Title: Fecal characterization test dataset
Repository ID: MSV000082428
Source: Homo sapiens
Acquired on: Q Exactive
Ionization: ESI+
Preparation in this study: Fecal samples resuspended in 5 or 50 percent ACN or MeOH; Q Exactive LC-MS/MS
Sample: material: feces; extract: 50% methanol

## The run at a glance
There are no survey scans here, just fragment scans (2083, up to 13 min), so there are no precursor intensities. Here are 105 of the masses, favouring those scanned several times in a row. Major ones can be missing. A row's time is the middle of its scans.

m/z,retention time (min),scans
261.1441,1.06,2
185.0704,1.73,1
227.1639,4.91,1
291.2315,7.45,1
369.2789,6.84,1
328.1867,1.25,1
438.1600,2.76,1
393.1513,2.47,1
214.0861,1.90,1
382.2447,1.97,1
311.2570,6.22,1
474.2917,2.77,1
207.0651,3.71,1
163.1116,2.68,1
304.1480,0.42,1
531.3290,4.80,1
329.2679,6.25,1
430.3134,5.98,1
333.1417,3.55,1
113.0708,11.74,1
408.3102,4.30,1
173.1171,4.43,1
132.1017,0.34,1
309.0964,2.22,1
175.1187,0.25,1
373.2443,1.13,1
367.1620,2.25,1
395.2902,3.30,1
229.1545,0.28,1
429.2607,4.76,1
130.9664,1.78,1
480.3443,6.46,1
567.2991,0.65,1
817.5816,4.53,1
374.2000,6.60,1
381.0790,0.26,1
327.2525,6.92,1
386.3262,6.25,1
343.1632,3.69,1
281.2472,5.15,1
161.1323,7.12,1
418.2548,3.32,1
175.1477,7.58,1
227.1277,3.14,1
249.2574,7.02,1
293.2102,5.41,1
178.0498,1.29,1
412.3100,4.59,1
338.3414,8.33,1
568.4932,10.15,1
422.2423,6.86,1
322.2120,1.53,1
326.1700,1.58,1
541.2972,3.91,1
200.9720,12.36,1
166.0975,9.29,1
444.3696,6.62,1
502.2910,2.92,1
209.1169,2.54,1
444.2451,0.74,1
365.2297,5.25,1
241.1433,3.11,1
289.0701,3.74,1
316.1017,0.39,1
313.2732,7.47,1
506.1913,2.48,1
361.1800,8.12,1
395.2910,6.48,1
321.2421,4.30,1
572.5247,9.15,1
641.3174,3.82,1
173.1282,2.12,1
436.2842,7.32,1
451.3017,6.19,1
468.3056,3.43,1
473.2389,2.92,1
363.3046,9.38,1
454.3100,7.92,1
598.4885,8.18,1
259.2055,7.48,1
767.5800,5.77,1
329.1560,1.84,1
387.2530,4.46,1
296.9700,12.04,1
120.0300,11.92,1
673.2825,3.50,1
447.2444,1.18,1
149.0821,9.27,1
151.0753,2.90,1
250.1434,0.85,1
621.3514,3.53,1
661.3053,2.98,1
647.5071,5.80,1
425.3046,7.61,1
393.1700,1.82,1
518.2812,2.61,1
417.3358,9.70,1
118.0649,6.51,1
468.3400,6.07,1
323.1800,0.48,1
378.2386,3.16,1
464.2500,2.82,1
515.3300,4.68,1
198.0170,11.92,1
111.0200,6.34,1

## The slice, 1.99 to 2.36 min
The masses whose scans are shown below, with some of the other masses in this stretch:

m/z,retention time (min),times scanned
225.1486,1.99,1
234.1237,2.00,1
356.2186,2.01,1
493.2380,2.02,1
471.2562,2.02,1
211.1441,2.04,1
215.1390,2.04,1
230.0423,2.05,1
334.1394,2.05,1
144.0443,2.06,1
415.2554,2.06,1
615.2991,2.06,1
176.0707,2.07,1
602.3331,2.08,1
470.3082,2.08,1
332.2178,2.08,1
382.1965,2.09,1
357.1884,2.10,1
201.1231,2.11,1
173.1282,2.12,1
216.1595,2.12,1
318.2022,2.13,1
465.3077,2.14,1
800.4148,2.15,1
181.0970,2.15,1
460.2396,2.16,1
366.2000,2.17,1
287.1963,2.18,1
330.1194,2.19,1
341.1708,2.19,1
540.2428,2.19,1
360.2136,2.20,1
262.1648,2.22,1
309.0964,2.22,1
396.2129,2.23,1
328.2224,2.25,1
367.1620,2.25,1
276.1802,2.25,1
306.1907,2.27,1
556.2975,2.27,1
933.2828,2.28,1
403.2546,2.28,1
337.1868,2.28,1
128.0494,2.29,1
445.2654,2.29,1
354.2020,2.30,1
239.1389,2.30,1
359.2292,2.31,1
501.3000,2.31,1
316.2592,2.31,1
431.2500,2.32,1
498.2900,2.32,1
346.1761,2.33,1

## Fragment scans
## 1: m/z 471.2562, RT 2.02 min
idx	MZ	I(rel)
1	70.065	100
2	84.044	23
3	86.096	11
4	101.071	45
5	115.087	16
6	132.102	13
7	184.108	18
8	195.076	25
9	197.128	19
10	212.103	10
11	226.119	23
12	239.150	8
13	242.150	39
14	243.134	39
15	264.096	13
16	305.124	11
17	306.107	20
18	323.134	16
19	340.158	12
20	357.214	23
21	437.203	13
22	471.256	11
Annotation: Likely formula C20H34N6O7 ([M+H]+, ion C20H35N6O7+). Estimated probability 1.00.
Candidates for C20H34N6O7 [M+H]+, with the chance of each:
  CC(C)CC(NC(=O)C(CCC(N)=O)NC(=O)C1CCCN1C(=O)C(N)CC(N)=O)C(=O)O (in silico), p=0.09
  CCC(C)C(NC(=O)C(CCC(N)=O)NC(=O)C1CCCN1C(=O)C(N)CC(N)=O)C(=O)O (in silico), p=0.04
  something else, p=0.87
Assigned peaks:
  70.065: C4H8N+
  84.044: C4H6NO+
  86.096: C5H12N+
  101.071: C4H9N2O+
  115.087: C5H11N2O+
  132.102: C6H14NO2+
  184.108: C8H14N3O2+
  195.076: C9H11N2O3+
  197.128: C10H17N2O2+
  212.103: C9H14N3O3+
  226.119: C10H16N3O3+
  239.150: C11H19N4O2+
  242.150: C11H20N3O3+
  243.134: C11H19N2O4+
  264.096: C10H12N6O3+•
  323.134: C14H19N4O5+
  357.214: C16H29N4O5+
  471.256: C20H35N6O7+ (precursor)

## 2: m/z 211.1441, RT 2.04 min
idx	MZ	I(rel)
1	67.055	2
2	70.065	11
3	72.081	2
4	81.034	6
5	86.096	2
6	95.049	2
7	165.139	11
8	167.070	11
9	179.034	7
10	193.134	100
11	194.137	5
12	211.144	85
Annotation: Composition C11H19N2O2+; not identified further. Estimated probability 1.00.
Candidates for C11H18N2O2 [M+H]+, with the chance of each:
  8-(1H-imidazol-5-yl)octanoic acid, O=C(O)CCCCCCCc1cnc[nH]1, p=0.23
  Cyclo(proline-leucine), CC(C)CC1NC(=O)C2CCCN2C1=O, p=0.07
  something else, p=0.70
Assigned peaks:
  70.065: C4H8N+
  81.034: C5H5O+
  165.139: C10H17N2+
  193.134: C11H17N2O+
  211.144: C11H19N2O2+ (precursor)

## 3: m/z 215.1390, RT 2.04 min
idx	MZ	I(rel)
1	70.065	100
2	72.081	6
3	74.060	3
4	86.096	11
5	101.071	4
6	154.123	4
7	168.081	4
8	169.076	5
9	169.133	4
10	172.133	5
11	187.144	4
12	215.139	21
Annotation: Composition C10H19N2O3+; not identified further. Estimated probability 1.00. Likely class: Carboxylic acids and derivatives.
Assigned peaks:
  70.065: C4H8N+
  72.081: C4H10N+
  86.096: C5H12N+
  154.123: C9H16NO+
  172.133: C9H18NO2+
  187.144: C9H19N2O2+
  215.139: C10H19N2O3+ (precursor)

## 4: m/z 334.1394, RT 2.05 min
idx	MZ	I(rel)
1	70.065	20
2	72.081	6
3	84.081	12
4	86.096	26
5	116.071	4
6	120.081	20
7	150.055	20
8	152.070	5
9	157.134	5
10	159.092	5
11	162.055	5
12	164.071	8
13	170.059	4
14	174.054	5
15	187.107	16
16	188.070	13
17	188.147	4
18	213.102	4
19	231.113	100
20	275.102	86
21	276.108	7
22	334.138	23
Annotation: Likely formula C16H19N3O5 ([M+H]+, ion C16H20N3O5+). Estimated probability 0.75.
Assigned peaks:
  70.065: C4H8N+
  72.081: C4H10N+
  84.081: C5H10N+
  86.096: C5H12N+
  116.071: C5H10NO2+
  120.081: C8H10N+
  150.055: C8H8NO2+
  152.070: C8H10NO2+
  159.092: C10H11N2+
  162.055: C9H8NO2+
  164.071: C9H10NO2+
  170.059: C11H8NO+
  174.054: C10H8NO2+
  187.107: C8H15N2O3+
  188.070: C11H10NO2+
  213.102: C13H13N2O+
  231.113: C13H15N2O2+
  275.102: C14H15N2O4+
  334.138: C16H20N3O5+ (precursor)

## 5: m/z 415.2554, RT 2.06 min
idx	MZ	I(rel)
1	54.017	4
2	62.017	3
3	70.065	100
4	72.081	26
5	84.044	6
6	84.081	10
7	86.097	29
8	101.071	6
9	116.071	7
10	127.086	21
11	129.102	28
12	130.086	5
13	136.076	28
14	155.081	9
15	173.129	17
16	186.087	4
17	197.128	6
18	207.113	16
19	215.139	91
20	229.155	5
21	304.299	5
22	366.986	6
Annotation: Likely formula C19H34N4O6 ([M+H]+, ion C19H35N4O6+). Estimated probability 0.95. Likely class: Polypeptides.
Candidates for C19H34N4O6 [M+H]+, with the chance of each:
  CCC(C)C(NC(=O)C(N)CO)C(=O)N1CCCC1C(=O)NC(C(=O)O)C(C)C (in silico), p=0.08
  CC(C)CC(NC(=O)C(N)CO)C(=O)N1CCCC1C(=O)NC(C(=O)O)C(C)C (in silico), p=0.04
  something else, p=0.88
Assigned peaks:
  70.065: C4H8N+
  72.081: C4H10N+
  84.044: C4H6NO+
  84.081: C5H10N+
  86.097: C5H12N+
  101.071: C4H9N2O+
  116.071: C5H10NO2+
  127.086: C6H11N2O+
  129.102: C6H13N2O+
  130.086: C6H12NO2+
  136.076: C8H10NO+
  155.081: C7H11N2O2+
  173.129: C8H17N2O2+
  186.087: C7H12N3O3+
  197.128: C10H17N2O2+
  207.113: C11H15N2O2+
  215.139: C10H19N2O3+
  229.155: C11H21N2O3+

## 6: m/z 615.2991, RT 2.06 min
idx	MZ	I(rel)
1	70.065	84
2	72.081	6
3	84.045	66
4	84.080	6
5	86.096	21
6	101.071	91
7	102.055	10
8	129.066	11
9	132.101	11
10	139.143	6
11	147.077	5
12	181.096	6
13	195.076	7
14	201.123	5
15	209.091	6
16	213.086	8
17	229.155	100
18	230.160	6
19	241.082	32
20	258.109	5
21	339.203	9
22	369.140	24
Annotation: Likely formula C26H42N6O11 ([M+H]+, ion C26H43N6O11+). Estimated probability 0.92.
Assigned peaks:
  70.065: C4H8N+
  72.081: C4H10N+
  84.045: C4H6NO+
  84.080: C5H10N+
  86.096: C5H12N+
  101.071: C4H9N2O+
  102.055: C4H8NO2+
  129.066: C5H9N2O2+
  132.101: C6H14NO2+
  147.077: C5H11N2O3+
  181.096: C9H13N2O2+
  195.076: C9H11N2O3+
  201.123: C9H17N2O3+
  209.091: C10H13N2O3+
  213.086: C9H13N2O4+
  229.155: C11H21N2O3+
  241.082: C10H13N2O5+
  258.109: C10H16N3O5+
  339.203: C16H27N4O4+

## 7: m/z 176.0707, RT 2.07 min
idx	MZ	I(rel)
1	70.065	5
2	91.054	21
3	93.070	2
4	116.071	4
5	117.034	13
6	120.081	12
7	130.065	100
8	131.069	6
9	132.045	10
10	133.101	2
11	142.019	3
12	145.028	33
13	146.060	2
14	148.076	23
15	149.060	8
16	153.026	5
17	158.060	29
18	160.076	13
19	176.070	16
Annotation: Composition C10H10NO2+; not identified further. Estimated probability 1.00.
Assigned peaks:
  91.054: C7H7+
  117.034: C8H5O+
  120.081: C8H10N+
  130.065: C9H8N+
  132.045: C8H6NO+
  145.028: C9H5O2+
  148.076: C9H10NO+
  149.060: C9H9O2+
  158.060: C10H8NO+
  176.070: C10H10NO2+ (precursor)

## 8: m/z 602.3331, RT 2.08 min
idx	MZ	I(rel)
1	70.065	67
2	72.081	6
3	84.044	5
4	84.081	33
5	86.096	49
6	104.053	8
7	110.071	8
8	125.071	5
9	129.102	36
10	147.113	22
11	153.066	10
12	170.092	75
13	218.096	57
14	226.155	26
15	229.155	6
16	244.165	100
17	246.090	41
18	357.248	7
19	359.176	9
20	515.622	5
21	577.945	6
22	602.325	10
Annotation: Likely formula C26H47N7O7S ([M+H]+, ion C26H48N7O7S+). Estimated probability 0.98. Likely class: Polypeptides.
Assigned peaks:
  70.065: C4H8N+
  72.081: C4H10N+
  84.044: C4H6NO+
  84.081: C5H10N+
  86.096: C5H12N+
  104.053: C4H10NS+
  110.071: C5H8N3+
  125.071: C6H9N2O+
  129.102: C6H13N2O+
  147.113: C6H15N2O2+
  153.066: C7H9N2O2+
  170.092: C7H12N3O2+
  226.155: C11H20N3O2+
  229.155: C11H21N2O3+
  244.165: C11H22N3O3+

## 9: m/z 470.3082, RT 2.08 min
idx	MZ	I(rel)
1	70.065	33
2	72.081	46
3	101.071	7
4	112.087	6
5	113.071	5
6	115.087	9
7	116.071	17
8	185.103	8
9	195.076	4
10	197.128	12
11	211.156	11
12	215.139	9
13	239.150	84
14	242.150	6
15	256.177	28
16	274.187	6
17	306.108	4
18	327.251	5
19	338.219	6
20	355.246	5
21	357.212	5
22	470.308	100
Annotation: Likely formula C21H39N7O5 ([M+H]+, ion C21H40N7O5+). Estimated probability 0.96. Likely class: Polypeptides.
Candidates for C21H39N7O5 [M+H]+, with the chance of each:
  CC(C)C(N)C(=O)NC(CCCNC(=N)N)C(=O)NC(C(=O)N1CCCC1C(=O)O)C(C)C (in silico), p=0.15
  something else, p=0.85
Assigned peaks:
  70.065: C4H8N+
  72.081: C4H10N+
  101.071: C4H9N2O+
  112.087: C5H10N3+
  113.071: C5H9N2O+
  115.087: C5H11N2O+
  116.071: C5H10NO2+
  185.103: C7H13N4O2+
  195.076: C9H11N2O3+
  197.128: C10H17N2O2+
  211.156: C10H19N4O+
  215.139: C10H19N2O3+
  239.150: C11H19N4O2+
  242.150: C11H20N3O3+
  256.177: C11H22N5O2+
  274.187: C11H24N5O3+
  327.251: C15H31N6O2+
  338.219: C16H28N5O3+
  355.246: C16H31N6O3+
  357.212: C16H29N4O5+
  470.308: C21H40N7O5+ (precursor)

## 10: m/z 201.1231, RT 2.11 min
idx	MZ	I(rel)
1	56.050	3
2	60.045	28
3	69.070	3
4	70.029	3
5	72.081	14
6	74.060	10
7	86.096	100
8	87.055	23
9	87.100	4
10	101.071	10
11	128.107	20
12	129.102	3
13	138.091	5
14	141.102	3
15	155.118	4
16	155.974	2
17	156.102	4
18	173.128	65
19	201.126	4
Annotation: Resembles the [M+H]+ spectrum of Ser-Ile (CCC(C)C(NC(=O)C(N)CO)C(=O)O, m/z 219.1339); the precursor differs by -H2O. (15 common, 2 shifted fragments) That gives C9H17N2O3+. The link is tentative.
Assigned peaks:
  56.050: C3H6N+
  60.045: C2H6NO+
  69.070: C5H9+
  70.029: C3H4NO+
  72.081: C4H10N+
  74.060: C3H8NO+
  86.096: C5H12N+
  87.055: C3H7N2O+
  128.107: C7H14NO+
  155.118: C8H15N2O+
  173.128: C8H17N2O2+

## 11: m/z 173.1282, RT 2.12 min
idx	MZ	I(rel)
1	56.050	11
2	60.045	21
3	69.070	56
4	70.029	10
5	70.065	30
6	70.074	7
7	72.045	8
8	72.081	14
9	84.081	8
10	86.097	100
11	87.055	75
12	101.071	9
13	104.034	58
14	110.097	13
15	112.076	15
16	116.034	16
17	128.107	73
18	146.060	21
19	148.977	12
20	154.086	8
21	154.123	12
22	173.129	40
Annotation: Tentative composition C8H17N2O2+. Estimated probability 0.70.
Assigned peaks:
  56.050: C3H6N+
  60.045: C2H6NO+
  69.070: C5H9+
  70.029: C3H4NO+
  70.065: C4H8N+
  72.045: C3H6NO+
  72.081: C4H10N+
  84.081: C5H10N+
  86.097: C5H12N+
  87.055: C3H7N2O+
  101.071: C4H9N2O+
  110.097: C7H12N+
  112.076: C6H10NO+
  128.107: C7H14NO+
  173.129: C8H17N2O2+ (precursor)

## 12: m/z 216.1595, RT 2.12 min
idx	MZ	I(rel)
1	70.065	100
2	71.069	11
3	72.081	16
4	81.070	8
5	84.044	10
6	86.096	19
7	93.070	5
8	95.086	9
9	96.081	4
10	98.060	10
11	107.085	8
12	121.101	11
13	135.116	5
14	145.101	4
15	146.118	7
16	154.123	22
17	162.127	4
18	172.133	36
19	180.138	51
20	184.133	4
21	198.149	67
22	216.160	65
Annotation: Likely formula C11H21NO3 ([M+H]+, ion C11H22NO3+). Estimated probability 0.85.
Assigned peaks:
  70.065: C4H8N+
  72.081: C4H10N+
  81.070: C6H9+
  84.044: C4H6NO+
  86.096: C5H12N+
  93.070: C7H9+
  95.086: C7H11+
  96.081: C6H10N+
  98.060: C5H8NO+
  107.085: C8H11+
  121.101: C9H13+
  135.116: C10H15+
  145.101: C11H13+
  146.118: C7H16NO2+
  154.123: C9H16NO+
  162.127: C11H16N+
  172.133: C9H18NO2+
  180.138: C11H18NO+
  184.133: C10H18NO2+
  198.149: C11H20NO2+
  216.160: C11H22NO3+ (precursor)

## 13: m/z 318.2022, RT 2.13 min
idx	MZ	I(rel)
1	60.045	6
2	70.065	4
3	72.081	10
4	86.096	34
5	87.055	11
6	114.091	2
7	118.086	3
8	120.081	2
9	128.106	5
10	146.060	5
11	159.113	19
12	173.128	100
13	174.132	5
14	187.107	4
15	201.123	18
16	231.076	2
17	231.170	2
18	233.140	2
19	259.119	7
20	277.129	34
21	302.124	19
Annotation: Likely formula C14H27N3O5 ([M+H]+, ion C14H28N3O5+). Estimated probability 0.94. Likely class: Carboxylic acids and derivatives.
Candidates for C14H27N3O5 [M+H]+, with the chance of each:
  Ser-Val-Ile, CCC(C)C(NC(=O)C(NC(=O)C(N)CO)C(C)C)C(=O)O, p=0.20
  Ser-Val-Leu, CC(C)CC(NC(=O)C(NC(=O)C(N)CO)C(C)C)C(=O)O, p=0.15
  Ser-Leu-Val, CC(C)CC(NC(=O)C(N)CO)C(=O)NC(C(=O)O)C(C)C, p=0.07
  something else, p=0.58
Assigned peaks:
  60.045: C2H6NO+
  70.065: C4H8N+
  72.081: C4H10N+
  86.096: C5H12N+
  87.055: C3H7N2O+
  128.106: C7H14NO+
  146.060: C9H8NO+
  159.113: C7H15N2O2+
  173.128: C8H17N2O2+
  201.123: C9H17N2O3+

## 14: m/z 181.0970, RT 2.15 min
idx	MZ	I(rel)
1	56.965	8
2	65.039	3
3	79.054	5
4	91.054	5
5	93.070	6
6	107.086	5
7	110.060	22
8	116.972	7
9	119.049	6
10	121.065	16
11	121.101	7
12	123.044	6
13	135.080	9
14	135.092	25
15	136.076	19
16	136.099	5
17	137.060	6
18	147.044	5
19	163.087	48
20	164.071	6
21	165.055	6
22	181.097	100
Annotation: Composition C9H13N2O2+; not identified further. Estimated probability 0.98.
Assigned peaks:
  65.039: C5H5+
  79.054: C6H7+
  91.054: C7H7+
  93.070: C7H9+
  107.086: C8H11+
  110.060: C6H8NO+
  119.049: C8H7O+
  121.065: C8H9O+
  123.044: C7H7O2+
  135.092: C8H11N2+
  136.076: C8H10NO+
  136.099: C8H12N2+•
  137.060: C8H9O2+
  163.087: C9H11N2O+
  164.071: C9H10NO2+
  181.097: C9H13N2O2+ (precursor)

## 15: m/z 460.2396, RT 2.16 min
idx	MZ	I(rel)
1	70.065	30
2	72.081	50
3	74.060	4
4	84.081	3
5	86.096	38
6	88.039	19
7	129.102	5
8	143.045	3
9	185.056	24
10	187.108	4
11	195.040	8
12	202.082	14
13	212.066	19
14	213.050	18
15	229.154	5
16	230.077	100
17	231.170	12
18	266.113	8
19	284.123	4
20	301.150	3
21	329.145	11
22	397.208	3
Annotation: Likely formula C19H33N5O8 ([M+H]+, ion C19H34N5O8+). Estimated probability 0.97.
Assigned peaks:
  70.065: C4H8N+
  72.081: C4H10N+
  74.060: C3H8NO+
  86.096: C5H12N+
  88.039: C3H6NO2+
  129.102: C6H13N2O+
  185.056: C7H9N2O4+
  187.108: C8H15N2O3+
  195.040: C8H7N2O4+
  202.082: C7H12N3O4+
  212.066: C8H10N3O4+
  213.050: C8H9N2O5+
  229.154: C11H21N2O3+
  230.077: C8H12N3O5+
  231.170: C11H23N2O3+
  266.113: C12H16N3O4+
  284.123: C12H18N3O5+
  329.145: C13H21N4O6+

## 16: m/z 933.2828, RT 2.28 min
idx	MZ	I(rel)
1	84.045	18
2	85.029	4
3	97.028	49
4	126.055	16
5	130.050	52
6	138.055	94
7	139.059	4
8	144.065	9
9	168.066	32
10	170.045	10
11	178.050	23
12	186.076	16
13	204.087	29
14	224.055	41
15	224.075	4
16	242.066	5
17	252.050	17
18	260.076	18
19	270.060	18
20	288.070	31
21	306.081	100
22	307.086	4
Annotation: By mass alone: 170.045 C7H8NO4+, 168.066 C8H10NO3+, 144.065 C6H10NO3+, 138.055 C7H8NO2+, 130.050 C5H8NO3+, 126.055 C6H8NO2+, 97.028 C5H5O2+, 84.045 C4H6NO+. Commonly read as 84.045 (glutamate or glutamine fragment), though other structures fit.

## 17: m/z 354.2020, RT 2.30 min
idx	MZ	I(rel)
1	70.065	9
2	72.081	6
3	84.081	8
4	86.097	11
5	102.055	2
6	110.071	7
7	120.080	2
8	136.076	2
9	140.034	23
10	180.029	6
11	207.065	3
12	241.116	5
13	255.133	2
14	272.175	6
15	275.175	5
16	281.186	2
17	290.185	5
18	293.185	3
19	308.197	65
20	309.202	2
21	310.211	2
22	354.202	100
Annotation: Level 4: C17H27N3O5 | [M+H]+.
Assigned peaks:
  70.065: C4H8N+
  72.081: C4H10N+
  84.081: C5H10N+
  86.097: C5H12N+
  110.071: C5H8N3+
  140.034: C6H6NO3+
  180.029: C8H6NO4+
  272.175: C16H22N3O+
  275.175: C16H23N2O2+
  290.185: C16H24N3O2+
  293.185: C16H25N2O3+
  308.197: C16H26N3O3+
  354.202: C17H28N3O5+ (precursor)

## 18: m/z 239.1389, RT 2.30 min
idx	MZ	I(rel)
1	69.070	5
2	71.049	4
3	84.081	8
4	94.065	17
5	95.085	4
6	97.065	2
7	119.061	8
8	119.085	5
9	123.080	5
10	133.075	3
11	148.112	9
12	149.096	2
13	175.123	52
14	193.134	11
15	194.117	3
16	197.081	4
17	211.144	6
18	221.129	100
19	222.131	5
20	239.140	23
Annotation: Likely formula C12H18N2O3 ([M+H]+, ion C12H19N2O3+). Estimated probability 0.71. Likely class: Carboxylic acids and derivatives.
Assigned peaks:
  69.070: C5H9+
  71.049: C4H7O+
  84.081: C5H10N+
  94.065: C6H8N+
  95.085: C7H11+
  119.061: C7H7N2+
  119.085: C9H11+
  123.080: C8H11O+
  148.112: C10H14N+
  175.123: C11H15N2+
  193.134: C11H17N2O+
  211.144: C11H19N2O2+
  221.129: C12H17N2O2+
  239.140: C12H19N2O3+ (precursor)

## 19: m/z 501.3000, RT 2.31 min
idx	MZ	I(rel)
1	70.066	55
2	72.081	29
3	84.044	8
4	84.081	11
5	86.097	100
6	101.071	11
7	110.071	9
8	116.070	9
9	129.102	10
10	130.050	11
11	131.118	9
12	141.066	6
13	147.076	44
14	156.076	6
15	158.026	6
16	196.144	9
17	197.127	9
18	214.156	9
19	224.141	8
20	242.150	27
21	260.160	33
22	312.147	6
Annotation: Likely formula C22H40N6O7 ([M+H]+, ion C22H41N6O7+). Estimated probability 0.97. Likely class: Polypeptides.
Assigned peaks:
  70.066: C4H8N+
  72.081: C4H10N+
  84.044: C4H6NO+
  84.081: C5H10N+
  86.097: C5H12N+
  101.071: C4H9N2O+
  110.071: C5H8N3+
  116.070: C5H10NO2+
  129.102: C6H13N2O+
  130.050: C5H8NO3+
  131.118: C6H15N2O+
  141.066: C6H9N2O2+
  147.076: C5H11N2O3+
  156.076: C6H10N3O2+
  196.144: C10H18N3O+
  242.150: C11H20N3O3+
  260.160: C11H22N3O4+

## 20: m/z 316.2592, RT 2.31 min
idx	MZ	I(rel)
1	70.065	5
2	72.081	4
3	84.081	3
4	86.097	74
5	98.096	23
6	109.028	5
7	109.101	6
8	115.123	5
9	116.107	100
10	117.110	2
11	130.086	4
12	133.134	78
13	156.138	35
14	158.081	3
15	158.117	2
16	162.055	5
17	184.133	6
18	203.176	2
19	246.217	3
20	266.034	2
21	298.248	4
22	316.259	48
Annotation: C16H34N3O3+ fits the precursor's mass; [M+H]+ of C16H33N3O3. Structure not assigned.
Assigned peaks:
  70.065: C4H8N+
  72.081: C4H10N+
  86.097: C5H12N+
  98.096: C6H12N+
  109.028: C6H5O2+
  109.101: C8H13+
  115.123: C6H15N2+
  116.107: C6H14NO+
  130.086: C6H12NO2+
  133.134: C6H17N2O+
  156.138: C9H18NO+
  184.133: C10H18NO2+
  298.248: C16H32N3O2+
  316.259: C16H34N3O3+ (precursor)

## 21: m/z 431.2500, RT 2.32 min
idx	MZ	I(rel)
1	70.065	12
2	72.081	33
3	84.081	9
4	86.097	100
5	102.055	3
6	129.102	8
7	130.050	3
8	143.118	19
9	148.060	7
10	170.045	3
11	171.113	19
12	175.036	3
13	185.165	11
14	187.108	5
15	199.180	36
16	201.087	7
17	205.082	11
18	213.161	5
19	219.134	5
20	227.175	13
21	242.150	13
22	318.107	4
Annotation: Likely formula C19H34N4O7 ([M+H]+, ion C19H35N4O7+). Estimated probability 0.94. Likely class: Polypeptides.
Assigned peaks:
  70.065: C4H8N+
  72.081: C4H10N+
  84.081: C5H10N+
  86.097: C5H12N+
  129.102: C6H13N2O+
  143.118: C7H15N2O+
  148.060: C5H10NO4+
  171.113: C8H15N2O2+
  185.165: C10H21N2O+
  187.108: C8H15N2O3+
  199.180: C11H23N2O+
  201.087: C8H13N2O4+
  205.082: C7H13N2O5+
  213.161: C11H21N2O2+
  219.134: C9H19N2O4+
  227.175: C12H23N2O2+
  242.150: C11H20N3O3+

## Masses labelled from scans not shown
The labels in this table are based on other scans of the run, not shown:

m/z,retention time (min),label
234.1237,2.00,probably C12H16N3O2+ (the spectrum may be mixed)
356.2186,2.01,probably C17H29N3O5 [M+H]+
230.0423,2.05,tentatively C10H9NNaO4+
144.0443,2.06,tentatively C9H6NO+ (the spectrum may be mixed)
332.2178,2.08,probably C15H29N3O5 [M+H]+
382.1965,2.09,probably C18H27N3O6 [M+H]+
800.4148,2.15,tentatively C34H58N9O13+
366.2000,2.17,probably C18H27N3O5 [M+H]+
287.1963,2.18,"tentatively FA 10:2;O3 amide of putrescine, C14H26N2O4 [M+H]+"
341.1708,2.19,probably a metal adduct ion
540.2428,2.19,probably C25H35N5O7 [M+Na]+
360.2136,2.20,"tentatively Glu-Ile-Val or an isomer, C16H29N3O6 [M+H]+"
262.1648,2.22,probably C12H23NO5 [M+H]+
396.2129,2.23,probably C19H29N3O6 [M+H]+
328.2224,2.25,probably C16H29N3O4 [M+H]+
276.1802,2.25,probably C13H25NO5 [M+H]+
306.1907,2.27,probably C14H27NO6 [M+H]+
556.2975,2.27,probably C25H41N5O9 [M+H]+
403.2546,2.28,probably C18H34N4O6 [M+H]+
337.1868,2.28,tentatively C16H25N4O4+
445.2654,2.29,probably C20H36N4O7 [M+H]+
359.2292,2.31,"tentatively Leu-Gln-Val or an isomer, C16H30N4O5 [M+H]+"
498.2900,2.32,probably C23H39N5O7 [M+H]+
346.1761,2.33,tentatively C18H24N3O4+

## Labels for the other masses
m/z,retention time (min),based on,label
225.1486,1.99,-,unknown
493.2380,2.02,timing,probably [M+Na]+ of the molecule that gives 471.2562 (C20H34N6O7)
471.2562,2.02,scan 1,probably C20H34N6O7 [M+H]+
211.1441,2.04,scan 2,C11H19N2O2+
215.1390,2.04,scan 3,C10H19N2O3+
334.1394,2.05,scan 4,probably C16H19N3O5 [M+H]+
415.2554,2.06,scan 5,probably C19H34N4O6 [M+H]+
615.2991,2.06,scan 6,probably C26H42N6O11 [M+H]+
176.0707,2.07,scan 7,C10H10NO2+
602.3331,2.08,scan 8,probably C26H47N7O7S [M+H]+
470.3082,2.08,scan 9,probably C21H39N7O5 [M+H]+
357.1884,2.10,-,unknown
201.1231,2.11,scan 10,C9H17N2O3+
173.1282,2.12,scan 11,tentatively C8H17N2O2+
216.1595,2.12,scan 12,probably C11H21NO3 [M+H]+
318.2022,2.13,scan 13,probably C14H27N3O5 [M+H]+
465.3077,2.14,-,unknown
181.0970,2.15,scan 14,C9H13N2O2+
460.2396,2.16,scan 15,probably C19H33N5O8 [M+H]+
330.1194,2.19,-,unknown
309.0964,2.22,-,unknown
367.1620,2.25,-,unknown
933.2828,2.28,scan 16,unknown
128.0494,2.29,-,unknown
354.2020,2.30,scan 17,probably C17H27N3O5 [M+H]+
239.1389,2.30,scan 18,probably C12H18N2O3 [M+H]+
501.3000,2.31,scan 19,probably C22H40N6O7 [M+H]+
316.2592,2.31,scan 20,probably C16H33N3O3 [M+H]+
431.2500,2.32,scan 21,probably C19H34N4O7 [M+H]+

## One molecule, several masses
- At 2.02 min, 2 masses probably come from one molecule, C20H34N6O7: 471.2562 [M+H]+ and 493.2380 [M+Na]+.